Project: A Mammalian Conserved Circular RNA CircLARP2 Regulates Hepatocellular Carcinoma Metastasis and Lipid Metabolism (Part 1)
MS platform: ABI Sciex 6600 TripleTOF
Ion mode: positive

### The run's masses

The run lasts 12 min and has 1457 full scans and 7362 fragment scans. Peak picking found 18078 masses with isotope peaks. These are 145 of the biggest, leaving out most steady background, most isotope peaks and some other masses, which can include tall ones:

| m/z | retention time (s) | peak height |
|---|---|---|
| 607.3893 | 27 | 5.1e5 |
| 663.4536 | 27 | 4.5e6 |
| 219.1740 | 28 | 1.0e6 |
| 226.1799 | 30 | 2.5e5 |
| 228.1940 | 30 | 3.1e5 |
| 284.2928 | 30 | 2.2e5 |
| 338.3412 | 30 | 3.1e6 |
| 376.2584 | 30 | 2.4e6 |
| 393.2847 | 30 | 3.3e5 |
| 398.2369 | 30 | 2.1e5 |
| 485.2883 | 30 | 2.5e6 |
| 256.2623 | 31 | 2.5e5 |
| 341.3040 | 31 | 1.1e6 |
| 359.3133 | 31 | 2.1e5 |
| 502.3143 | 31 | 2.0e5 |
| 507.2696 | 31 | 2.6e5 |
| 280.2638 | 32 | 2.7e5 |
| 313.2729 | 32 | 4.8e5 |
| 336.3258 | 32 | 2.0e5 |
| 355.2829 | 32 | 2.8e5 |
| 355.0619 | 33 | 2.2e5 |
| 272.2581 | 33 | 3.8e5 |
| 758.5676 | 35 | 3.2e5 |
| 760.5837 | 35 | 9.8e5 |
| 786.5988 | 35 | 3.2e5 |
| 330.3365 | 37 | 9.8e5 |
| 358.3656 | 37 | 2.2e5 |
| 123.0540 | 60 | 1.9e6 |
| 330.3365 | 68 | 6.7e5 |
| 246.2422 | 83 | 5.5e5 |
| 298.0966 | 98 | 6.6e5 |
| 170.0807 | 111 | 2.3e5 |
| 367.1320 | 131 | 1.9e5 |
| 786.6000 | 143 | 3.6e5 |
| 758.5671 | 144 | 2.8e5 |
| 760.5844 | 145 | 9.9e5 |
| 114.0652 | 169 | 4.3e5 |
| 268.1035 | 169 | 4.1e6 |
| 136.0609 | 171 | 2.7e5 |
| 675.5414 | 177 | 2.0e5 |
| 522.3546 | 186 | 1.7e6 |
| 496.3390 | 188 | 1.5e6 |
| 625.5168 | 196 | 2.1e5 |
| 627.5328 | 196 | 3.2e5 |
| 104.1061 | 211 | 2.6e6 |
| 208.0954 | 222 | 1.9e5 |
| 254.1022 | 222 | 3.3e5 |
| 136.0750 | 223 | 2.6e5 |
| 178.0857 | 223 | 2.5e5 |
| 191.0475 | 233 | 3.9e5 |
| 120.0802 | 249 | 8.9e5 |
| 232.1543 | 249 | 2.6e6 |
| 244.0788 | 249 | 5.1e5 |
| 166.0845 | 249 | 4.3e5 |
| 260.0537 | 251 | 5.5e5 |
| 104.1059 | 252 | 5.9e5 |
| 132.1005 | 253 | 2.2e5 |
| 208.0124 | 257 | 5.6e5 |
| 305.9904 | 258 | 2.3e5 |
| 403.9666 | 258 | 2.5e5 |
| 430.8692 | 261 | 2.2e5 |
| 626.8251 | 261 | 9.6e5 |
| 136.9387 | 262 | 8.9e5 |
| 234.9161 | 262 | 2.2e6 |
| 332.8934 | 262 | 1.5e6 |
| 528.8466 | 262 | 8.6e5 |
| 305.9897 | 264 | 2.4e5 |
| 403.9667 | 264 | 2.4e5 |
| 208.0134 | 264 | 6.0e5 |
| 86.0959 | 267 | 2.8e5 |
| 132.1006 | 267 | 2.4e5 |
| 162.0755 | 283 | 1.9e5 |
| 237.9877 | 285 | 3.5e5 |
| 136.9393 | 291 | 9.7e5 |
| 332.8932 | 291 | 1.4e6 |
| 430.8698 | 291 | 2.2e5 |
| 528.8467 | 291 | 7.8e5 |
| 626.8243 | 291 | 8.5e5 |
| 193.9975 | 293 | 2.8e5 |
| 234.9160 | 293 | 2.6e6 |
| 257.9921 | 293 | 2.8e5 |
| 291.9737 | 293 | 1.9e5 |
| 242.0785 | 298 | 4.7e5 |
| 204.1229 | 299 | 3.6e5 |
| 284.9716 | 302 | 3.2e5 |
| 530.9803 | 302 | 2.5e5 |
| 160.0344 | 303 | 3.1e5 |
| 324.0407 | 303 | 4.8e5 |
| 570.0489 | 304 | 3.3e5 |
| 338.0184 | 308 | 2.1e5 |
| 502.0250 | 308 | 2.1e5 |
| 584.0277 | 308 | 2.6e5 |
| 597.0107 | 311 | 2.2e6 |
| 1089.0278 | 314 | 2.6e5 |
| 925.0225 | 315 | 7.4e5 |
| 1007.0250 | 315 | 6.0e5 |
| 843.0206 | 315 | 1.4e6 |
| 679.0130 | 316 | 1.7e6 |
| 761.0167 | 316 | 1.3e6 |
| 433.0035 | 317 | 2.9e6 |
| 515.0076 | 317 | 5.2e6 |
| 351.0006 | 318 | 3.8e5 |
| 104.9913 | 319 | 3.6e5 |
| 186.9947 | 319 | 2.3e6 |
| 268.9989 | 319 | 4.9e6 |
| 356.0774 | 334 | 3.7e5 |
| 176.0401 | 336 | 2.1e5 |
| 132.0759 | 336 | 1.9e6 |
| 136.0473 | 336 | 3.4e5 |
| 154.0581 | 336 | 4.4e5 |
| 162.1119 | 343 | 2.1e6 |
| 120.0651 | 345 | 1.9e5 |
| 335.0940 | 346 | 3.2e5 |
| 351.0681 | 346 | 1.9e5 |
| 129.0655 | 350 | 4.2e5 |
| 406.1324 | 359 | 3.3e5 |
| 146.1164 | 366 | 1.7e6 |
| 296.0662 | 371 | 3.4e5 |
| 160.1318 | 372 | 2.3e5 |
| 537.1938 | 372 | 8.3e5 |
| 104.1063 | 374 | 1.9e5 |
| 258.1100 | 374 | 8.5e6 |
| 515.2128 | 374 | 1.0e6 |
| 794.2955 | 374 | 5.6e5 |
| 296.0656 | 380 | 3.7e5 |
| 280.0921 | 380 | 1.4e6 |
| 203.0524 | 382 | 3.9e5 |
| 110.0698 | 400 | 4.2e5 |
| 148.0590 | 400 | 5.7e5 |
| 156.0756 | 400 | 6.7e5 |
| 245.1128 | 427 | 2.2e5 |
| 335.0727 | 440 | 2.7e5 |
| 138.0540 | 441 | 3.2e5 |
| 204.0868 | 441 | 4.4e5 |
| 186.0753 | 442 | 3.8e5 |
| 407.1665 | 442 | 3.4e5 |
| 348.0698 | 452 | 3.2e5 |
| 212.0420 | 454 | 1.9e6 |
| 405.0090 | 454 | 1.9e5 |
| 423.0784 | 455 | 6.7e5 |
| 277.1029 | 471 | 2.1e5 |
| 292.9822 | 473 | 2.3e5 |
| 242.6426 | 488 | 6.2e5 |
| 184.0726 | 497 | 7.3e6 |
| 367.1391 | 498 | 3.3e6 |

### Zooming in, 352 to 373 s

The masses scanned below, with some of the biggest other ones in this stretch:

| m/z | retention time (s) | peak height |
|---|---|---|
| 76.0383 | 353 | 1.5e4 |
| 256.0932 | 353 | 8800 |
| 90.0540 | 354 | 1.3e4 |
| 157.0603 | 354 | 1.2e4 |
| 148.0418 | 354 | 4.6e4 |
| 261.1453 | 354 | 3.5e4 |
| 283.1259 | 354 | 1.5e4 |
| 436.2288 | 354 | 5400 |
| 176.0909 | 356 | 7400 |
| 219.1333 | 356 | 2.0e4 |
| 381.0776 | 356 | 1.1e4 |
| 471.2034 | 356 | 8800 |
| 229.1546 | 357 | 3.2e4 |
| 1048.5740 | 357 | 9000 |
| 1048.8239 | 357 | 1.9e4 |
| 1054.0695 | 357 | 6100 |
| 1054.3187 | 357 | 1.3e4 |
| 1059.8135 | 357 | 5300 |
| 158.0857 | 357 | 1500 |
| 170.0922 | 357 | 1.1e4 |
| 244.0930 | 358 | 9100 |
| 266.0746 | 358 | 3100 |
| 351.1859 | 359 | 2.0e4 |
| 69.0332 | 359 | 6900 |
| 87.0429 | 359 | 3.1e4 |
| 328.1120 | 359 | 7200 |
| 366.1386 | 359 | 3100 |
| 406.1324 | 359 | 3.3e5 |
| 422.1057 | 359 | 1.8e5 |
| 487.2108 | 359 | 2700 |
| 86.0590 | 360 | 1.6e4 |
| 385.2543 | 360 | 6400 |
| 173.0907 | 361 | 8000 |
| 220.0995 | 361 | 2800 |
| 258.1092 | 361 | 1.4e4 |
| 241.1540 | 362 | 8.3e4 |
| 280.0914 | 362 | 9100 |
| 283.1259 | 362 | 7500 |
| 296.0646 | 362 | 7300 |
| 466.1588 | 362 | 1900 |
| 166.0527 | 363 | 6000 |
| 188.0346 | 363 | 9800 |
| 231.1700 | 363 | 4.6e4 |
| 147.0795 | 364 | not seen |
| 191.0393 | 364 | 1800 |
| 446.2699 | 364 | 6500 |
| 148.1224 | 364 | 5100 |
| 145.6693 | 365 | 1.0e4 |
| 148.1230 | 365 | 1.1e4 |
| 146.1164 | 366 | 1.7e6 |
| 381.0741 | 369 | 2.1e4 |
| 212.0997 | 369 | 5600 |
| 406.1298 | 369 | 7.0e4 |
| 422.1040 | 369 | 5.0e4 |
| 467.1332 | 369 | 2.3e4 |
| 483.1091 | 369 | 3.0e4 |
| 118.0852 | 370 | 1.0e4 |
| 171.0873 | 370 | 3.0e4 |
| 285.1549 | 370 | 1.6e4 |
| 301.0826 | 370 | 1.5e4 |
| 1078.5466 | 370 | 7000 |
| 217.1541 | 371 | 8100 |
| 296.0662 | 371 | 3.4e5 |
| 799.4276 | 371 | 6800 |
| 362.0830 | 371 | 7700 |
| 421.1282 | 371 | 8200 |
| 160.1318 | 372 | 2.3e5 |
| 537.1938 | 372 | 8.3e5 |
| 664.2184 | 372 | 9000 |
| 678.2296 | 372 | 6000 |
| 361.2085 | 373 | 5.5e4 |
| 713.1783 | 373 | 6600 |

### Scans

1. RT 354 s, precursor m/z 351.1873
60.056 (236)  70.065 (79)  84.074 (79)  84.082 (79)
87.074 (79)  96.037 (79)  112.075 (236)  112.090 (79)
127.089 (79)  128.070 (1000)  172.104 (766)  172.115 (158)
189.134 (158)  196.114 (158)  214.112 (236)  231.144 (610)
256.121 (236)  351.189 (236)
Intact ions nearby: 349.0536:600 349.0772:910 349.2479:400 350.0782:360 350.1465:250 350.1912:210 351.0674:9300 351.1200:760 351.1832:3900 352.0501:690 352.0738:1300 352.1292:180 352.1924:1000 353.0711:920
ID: Losses from the precursor: C6H10O5 to 189.134. Small ions: 84.082 C5H10N+, 70.065 C4H8N+.

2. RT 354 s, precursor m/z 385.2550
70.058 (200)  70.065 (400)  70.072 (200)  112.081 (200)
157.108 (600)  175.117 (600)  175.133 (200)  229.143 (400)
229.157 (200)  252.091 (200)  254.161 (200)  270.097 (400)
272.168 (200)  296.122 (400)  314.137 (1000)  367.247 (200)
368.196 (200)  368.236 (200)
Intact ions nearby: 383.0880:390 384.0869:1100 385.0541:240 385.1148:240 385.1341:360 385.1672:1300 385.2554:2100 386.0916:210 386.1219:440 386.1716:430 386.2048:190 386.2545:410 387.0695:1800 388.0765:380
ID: Small ions: 70.065 C4H8N+. Often a marker: 70.065 (proline immonium); isomers are possible. The spectrum may be mixed.

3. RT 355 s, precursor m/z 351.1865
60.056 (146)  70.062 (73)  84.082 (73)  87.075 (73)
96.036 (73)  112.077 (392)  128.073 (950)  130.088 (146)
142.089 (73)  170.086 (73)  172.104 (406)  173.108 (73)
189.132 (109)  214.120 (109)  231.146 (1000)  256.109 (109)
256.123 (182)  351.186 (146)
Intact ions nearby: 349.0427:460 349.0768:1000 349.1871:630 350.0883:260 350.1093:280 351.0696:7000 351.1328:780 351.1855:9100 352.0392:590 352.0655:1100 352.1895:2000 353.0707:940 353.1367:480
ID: Losses from the precursor: C6H10O5 to 189.132. Small ions: 130.088 C6H12NO2+, 112.077 C6H10NO+, 84.082 C5H10N+.

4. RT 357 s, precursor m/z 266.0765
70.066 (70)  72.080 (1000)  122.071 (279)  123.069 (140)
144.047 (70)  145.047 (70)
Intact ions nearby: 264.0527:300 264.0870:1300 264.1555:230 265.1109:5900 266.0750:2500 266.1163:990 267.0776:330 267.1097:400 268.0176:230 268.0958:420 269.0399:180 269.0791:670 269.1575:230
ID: Likely formula C7H18NO6P ([M+Na]+, ion C7H18NNaO6P+). This ion alone may not settle the call.

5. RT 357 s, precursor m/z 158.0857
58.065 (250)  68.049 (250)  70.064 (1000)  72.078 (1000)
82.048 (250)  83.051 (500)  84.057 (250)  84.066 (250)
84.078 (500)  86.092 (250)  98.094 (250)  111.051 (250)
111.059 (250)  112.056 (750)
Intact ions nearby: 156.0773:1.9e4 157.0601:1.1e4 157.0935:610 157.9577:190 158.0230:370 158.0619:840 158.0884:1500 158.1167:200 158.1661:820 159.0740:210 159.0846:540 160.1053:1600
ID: No annotation. The spectrum may be mixed.

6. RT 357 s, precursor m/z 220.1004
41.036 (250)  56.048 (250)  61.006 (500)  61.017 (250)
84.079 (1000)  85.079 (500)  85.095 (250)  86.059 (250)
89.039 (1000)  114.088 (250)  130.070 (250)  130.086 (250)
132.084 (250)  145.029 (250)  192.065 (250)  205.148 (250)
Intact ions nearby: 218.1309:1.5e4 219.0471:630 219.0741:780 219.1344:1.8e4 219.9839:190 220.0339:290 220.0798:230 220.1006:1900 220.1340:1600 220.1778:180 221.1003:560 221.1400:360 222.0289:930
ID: Small ions: 86.059 C4H8NO+. The spectrum may be mixed.

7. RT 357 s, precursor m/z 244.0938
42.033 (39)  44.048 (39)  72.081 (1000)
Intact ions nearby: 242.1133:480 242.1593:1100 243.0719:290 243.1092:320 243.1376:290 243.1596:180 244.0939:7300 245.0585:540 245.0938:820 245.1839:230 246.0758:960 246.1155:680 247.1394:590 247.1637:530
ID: Appears at about the same time as scan 4, and together they fit one molecule, C7H18NO6P, as [M+Na]+ there and [M+H]+ here. Tentatively CN(C)CCOP(=O)(O)OCC(O)CO (C7H18NO6P, [M+H]+).
Ranked candidates for C7H18NO6P [M+H]+: 53% CN(C)CCOP(=O)(O)OCC(O)CO; 47% not listed

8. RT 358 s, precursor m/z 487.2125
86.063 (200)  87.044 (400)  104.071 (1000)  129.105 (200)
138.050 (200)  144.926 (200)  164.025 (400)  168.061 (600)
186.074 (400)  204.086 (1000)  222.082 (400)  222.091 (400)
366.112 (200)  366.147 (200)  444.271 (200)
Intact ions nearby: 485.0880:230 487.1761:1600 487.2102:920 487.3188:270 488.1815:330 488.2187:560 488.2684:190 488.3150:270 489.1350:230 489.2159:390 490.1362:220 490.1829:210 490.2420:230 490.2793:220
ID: Small ions: 104.071 C4H10NO2+, 87.044 C4H7O2+. The spectrum may be mixed.

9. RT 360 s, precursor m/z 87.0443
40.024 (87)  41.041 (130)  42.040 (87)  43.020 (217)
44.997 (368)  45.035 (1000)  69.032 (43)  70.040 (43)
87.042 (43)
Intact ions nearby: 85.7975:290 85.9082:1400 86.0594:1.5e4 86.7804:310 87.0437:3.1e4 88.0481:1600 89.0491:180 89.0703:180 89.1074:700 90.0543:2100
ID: Likely formula C4H6O2 ([M+H]+, ion C4H7O2+).
Ranked candidates for C4H6O2 [M+H]+: 22% beta-Butyrolactone, CC1CC(=O)O1; 7% Crotonic acid, CC=CC(=O)O; 3% CC(=O)C(C)=O; 3% Vinyl acetate, C=COC(C)=O; 65% not listed

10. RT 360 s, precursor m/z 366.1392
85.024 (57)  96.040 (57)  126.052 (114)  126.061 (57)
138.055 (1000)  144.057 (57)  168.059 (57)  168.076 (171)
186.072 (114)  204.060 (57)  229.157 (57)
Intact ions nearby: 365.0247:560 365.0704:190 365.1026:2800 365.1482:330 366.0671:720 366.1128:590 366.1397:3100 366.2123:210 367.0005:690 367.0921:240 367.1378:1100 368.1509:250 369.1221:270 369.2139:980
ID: Composition C14H24NO10+; not identified further. Class: Organooxygen compounds.

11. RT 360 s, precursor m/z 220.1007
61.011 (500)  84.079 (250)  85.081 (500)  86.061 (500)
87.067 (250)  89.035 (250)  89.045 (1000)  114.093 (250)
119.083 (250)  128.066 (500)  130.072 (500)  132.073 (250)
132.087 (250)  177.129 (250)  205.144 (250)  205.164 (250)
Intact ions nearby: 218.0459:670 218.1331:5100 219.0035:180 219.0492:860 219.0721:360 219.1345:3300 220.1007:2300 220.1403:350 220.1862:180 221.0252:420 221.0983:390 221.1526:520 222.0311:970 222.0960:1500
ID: Small ions: 114.093 C6H12NO+, 86.061 C4H8NO+, 84.079 C5H10N+. Often a marker: 84.079 (lysine or pipecolate immonium); isomers are possible.

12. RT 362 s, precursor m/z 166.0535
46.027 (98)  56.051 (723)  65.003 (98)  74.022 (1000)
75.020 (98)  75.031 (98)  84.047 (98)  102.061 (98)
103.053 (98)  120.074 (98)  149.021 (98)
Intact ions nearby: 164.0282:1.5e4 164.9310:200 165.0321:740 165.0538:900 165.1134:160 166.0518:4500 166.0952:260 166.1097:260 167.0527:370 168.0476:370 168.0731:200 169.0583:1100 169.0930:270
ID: Tentative composition C5H12NO3S+. This ion alone may not settle the call. Much of the strong signal is not assigned to this ion.

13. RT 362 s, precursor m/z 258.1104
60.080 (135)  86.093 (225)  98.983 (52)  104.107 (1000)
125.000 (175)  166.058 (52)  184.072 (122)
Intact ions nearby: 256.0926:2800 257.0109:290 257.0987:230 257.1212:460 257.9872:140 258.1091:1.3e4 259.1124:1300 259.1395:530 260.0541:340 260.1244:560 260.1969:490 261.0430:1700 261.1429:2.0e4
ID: Putatively Glycero-3-phosphocholine (C8H20NO6P, [M+H]+): OCC(O)COP(=O)([O-])OCC[N+](C)(C)C

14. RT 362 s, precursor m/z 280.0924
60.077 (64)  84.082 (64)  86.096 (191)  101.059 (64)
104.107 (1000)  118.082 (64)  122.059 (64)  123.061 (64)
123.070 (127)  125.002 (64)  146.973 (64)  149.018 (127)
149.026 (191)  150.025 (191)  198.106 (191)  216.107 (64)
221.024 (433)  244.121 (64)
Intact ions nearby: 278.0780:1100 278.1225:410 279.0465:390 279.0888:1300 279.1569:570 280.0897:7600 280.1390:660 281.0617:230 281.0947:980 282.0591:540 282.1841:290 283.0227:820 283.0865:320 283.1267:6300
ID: Composition C8H20NNaO6P+; not identified further. A better scan would help confirm this.

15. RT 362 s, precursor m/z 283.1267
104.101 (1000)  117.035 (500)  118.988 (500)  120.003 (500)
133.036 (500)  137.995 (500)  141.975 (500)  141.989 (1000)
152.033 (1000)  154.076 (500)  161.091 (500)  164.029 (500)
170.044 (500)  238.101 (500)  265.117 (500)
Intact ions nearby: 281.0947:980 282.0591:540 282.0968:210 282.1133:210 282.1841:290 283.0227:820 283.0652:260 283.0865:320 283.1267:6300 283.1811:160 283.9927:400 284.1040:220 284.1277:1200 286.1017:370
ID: Losses from the precursor: H2O to 265.117. Composition C11H20N2NaO5+; not identified further. This ion alone may not settle the call.

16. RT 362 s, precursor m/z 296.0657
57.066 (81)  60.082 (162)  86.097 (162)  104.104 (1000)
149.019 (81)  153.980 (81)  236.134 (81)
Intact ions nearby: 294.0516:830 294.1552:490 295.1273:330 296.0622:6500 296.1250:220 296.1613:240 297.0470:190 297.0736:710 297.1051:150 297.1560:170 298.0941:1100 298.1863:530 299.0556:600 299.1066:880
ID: Composition C8H20KNO6P+; not identified further. This ion alone may not settle the call. Much of the strong signal is not assigned to this ion.

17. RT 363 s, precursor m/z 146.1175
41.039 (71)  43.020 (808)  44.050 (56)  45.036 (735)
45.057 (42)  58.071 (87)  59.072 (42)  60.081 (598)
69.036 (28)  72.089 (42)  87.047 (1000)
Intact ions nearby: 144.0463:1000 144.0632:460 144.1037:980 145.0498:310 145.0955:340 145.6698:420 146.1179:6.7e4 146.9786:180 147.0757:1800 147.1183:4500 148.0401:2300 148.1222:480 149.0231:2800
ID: Composition C7H16NO2+; not identified further. A better scan would help confirm this. Much of the strong signal is not assigned to this ion.

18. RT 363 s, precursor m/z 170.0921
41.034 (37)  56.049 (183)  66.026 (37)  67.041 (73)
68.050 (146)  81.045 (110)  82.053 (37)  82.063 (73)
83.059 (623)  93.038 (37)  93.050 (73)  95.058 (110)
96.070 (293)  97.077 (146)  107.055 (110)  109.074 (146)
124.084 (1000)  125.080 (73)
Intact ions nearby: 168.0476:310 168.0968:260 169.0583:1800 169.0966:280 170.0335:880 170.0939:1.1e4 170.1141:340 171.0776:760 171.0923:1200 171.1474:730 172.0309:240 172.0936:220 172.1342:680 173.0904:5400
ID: Composition C7H12N3O2+; not identified further. This ion alone may not settle the call.

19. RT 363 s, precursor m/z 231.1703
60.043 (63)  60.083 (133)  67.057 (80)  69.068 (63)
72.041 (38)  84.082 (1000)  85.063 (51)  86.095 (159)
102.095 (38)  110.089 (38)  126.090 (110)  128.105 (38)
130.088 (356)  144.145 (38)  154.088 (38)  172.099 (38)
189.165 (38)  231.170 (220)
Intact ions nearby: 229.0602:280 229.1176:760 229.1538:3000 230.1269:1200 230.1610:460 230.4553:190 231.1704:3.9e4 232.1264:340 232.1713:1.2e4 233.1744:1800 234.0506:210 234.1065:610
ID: Small ions: 130.088 C6H12NO2+, 84.082 C5H10N+, 69.068 C5H9+. Often a marker: 84.082 (lysine or pipecolate immonium); isomers are possible.

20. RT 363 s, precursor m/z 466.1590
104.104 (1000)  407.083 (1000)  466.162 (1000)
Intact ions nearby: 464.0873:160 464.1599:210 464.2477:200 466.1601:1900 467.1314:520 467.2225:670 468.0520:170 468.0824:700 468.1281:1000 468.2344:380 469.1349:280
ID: Losses from the precursor: C3H9N to 407.083. Tentative composition C17H34KNO9P+. This ion alone may not settle the call.

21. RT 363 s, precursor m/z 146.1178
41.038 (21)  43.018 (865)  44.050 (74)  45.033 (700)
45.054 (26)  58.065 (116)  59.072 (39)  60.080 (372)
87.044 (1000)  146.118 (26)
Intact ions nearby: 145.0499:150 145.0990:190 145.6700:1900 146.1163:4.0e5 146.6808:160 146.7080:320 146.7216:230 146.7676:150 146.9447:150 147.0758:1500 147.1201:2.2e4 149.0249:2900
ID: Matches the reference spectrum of Deoxycarnitine. Formula C7H15NO2, ion [M+H]+, structure C[N+](C)(C)CCCC(=O)[O-].

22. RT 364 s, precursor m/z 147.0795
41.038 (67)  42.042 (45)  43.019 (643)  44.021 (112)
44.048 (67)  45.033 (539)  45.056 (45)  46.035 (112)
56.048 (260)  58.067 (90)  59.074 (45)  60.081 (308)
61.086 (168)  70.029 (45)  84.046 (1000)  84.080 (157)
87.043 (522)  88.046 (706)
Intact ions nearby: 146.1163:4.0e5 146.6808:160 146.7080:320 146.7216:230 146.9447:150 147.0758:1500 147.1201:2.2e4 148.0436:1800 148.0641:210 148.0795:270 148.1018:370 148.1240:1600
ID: Small ions: 84.080 C5H10N+, 84.046 C4H6NO+, 58.067 C3H8N+, 45.033 C2H5O+, 43.019 C2H3O+. Often a marker: 84.080 (lysine or pipecolate immonium), 84.046 (glutamate or glutamine fragment); isomers are possible.

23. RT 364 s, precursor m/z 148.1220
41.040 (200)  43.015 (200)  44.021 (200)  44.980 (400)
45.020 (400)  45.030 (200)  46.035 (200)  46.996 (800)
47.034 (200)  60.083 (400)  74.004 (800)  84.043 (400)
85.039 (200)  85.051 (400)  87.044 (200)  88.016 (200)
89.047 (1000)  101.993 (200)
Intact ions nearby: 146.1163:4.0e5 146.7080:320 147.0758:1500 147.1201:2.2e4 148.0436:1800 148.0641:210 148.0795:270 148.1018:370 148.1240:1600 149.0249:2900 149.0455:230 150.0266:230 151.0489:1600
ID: Unassigned. The spectrum may be mixed.

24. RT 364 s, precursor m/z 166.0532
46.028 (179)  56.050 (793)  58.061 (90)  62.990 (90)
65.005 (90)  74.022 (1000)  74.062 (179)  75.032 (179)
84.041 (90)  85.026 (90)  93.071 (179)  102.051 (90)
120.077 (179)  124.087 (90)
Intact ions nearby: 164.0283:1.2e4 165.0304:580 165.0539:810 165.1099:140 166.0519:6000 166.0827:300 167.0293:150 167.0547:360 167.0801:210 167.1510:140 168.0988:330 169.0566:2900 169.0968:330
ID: Tentatively Methionine sulfoxide, C[S+]([O-])CCC(N)C(=O)O (C5H11NO3S, [M+H]+).
Ranked candidates for C5H11NO3S [M+H]+: 69% Methionine sulfoxide, C[S+]([O-])CCC(N)C(=O)O; 31% not listed

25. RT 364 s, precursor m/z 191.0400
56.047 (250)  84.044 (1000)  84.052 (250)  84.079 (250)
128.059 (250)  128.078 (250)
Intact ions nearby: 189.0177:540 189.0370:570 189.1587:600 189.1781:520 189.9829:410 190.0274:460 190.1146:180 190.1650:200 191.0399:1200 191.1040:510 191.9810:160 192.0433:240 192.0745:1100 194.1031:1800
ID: Unknown.

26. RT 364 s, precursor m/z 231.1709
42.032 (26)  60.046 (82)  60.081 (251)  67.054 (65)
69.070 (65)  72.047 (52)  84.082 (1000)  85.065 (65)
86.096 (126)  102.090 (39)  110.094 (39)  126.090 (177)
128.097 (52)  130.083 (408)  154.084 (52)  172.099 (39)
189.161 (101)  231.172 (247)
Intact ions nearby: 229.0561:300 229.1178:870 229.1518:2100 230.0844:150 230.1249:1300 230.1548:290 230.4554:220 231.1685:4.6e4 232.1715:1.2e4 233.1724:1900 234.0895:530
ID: Losses from the precursor: C2H2O to 189.161. [M]+ of C11H23N2O3, probably (5-acetamido-5-carboxypentyl)-trimethylazanium, CC(=O)NC(CCCC[N+](C)(C)C)C(=O)O. Class: Carboxylic acids and derivatives.
Ranked candidates for C11H23N2O3 [M]+: 74% (5-acetamido-5-carboxypentyl)-trimethylazanium, CC(=O)NC(CCCC[N+](C)(C)C)C(=O)O; 26% not listed

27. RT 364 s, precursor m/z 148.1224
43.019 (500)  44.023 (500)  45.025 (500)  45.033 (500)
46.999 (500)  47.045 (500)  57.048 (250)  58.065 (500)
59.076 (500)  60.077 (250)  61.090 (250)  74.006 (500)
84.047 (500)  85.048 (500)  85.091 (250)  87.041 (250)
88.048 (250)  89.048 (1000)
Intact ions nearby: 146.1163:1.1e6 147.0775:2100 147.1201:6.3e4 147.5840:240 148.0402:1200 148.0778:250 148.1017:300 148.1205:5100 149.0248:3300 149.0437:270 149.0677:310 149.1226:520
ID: Losses from the precursor: C3H9N to 89.048. The spectrum may be mixed.

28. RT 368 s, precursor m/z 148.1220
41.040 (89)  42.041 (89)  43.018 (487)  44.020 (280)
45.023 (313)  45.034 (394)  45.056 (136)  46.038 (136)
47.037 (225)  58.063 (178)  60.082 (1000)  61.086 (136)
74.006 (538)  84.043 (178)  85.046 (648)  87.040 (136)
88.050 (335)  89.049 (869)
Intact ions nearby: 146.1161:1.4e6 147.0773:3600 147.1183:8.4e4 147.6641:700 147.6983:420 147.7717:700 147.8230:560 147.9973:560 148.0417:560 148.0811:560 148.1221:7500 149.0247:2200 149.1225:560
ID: Losses from the precursor: C3H9N to 89.049. The spectrum may be mixed.

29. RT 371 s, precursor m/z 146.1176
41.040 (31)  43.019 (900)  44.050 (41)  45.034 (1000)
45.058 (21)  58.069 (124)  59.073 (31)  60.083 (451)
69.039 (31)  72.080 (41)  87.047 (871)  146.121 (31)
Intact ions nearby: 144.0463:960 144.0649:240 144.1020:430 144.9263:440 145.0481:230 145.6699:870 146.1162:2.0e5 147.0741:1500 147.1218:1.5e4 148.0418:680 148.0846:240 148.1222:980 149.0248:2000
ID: [M]+ of Deoxycarnitine (C7H16NO2); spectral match. C[N+](C)(C)CCCC(=O)O

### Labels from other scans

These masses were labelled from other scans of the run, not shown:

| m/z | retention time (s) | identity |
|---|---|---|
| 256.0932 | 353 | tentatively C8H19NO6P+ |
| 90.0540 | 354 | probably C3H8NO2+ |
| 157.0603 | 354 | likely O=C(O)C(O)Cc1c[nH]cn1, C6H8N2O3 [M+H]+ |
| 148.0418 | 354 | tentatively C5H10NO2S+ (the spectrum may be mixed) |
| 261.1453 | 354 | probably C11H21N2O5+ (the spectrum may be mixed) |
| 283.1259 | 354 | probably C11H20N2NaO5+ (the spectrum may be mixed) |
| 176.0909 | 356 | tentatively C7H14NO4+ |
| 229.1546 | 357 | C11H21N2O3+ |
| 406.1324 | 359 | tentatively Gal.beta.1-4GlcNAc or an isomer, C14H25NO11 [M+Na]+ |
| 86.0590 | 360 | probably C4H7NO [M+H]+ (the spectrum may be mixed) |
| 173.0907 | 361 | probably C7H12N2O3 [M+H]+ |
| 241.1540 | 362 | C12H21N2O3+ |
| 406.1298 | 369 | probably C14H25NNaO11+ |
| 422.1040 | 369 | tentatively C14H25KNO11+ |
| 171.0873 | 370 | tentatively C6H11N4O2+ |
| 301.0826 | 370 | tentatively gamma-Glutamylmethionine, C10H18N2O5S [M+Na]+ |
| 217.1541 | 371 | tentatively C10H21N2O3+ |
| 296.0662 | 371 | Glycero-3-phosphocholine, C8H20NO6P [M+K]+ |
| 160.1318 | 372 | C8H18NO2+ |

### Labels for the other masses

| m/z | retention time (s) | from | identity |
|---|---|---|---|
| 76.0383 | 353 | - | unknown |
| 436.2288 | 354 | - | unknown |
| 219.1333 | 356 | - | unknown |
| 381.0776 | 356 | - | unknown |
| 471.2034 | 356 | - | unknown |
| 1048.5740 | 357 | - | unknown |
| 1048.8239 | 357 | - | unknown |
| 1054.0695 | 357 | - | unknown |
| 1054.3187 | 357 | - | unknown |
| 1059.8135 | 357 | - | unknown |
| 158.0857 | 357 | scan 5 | unknown |
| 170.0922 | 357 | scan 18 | probably C7H12N3O2+ |
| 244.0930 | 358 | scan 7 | tentatively CN(C)CCOP(=O)(O)OCC(O)CO, C7H18NO6P [M+H]+ |
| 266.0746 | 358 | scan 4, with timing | probably [M+Na]+ of the molecule that gives 244.0930 (tentatively CN(C)CCOP(=O)(O)OCC(O)CO) |
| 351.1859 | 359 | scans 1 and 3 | unknown |
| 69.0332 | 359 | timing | probably [M+H-H2O]+ of the molecule that gives 87.0429 (C4H6O2) |
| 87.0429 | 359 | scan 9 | probably C4H6O2 [M+H]+ |
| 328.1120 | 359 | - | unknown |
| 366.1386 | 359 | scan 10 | C14H24NO10+ |
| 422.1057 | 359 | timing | probably [M+K]+ of the molecule that gives 406.1324 (tentatively Gal.beta.1-4GlcNAc or an isomer) |
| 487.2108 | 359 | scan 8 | unknown |
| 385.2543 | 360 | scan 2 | unknown |
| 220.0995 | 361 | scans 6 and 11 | unknown |
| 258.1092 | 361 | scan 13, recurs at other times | putatively Glycero-3-phosphocholine, C8H20NO6P [M+H]+ (perhaps background, or a peak's tail) |
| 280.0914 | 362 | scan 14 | probably C8H20NNaO6P+ |
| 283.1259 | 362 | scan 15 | probably C11H20N2NaO5+ |
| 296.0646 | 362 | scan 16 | probably C8H20KNO6P+ (the spectrum may be mixed) |
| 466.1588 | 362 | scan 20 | tentatively C17H34KNO9P+ |
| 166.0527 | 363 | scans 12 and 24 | tentatively Methionine sulfoxide, C5H11NO3S [M+H]+ |
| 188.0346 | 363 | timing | probably [M+Na]+ of the molecule that gives 166.0527 (tentatively Methionine sulfoxide) |
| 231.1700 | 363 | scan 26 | likely (5-acetamido-5-carboxypentyl)-trimethylazanium, C11H23N2O3 [M]+ |
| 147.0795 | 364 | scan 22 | unknown |
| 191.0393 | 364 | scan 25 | unknown |
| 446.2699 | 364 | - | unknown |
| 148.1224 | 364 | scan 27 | unknown |
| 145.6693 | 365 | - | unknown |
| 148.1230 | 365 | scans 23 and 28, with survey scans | probably an isotope peak of 146.1164 |
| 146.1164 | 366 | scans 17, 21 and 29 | putatively Deoxycarnitine, C7H15NO2 [M+H]+ |
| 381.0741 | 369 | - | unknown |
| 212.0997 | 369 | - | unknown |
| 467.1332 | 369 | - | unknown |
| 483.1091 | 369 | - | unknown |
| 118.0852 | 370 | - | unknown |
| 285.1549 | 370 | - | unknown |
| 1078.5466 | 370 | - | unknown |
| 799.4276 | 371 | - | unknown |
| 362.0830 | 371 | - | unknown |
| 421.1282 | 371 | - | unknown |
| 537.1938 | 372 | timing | probably [2M+Na]+ of the molecule that gives 296.0662 (Glycero-3-phosphocholine) |
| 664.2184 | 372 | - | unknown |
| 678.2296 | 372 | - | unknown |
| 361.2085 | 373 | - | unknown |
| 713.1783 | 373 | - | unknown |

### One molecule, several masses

- At 358 s, 2 masses probably come from one molecule, tentatively CN(C)CCOP(=O)(O)OCC(O)CO (C7H18NO6P): 244.0930 [M+H]+ and 266.0746 [M+Na]+.
- At 359 s, 2 masses probably come from one molecule, tentatively Gal.beta.1-4GlcNAc or an isomer (C14H25NO11): 406.1324 [M+Na]+ and 422.1057 [M+K]+.
- At 359 s, 2 masses probably come from one molecule, C4H6O2: 87.0429 [M+H]+ and 69.0332 [M+H-H2O]+.
- At 363 s, 2 masses probably come from one molecule, tentatively Methionine sulfoxide (C5H11NO3S): 166.0527 [M+H]+ and 188.0346 [M+Na]+.
- At 371 s, 2 masses probably come from one molecule, Glycero-3-phosphocholine (C8H20NO6P): 296.0662 [M+K]+ and 537.1938 [2M+Na]+.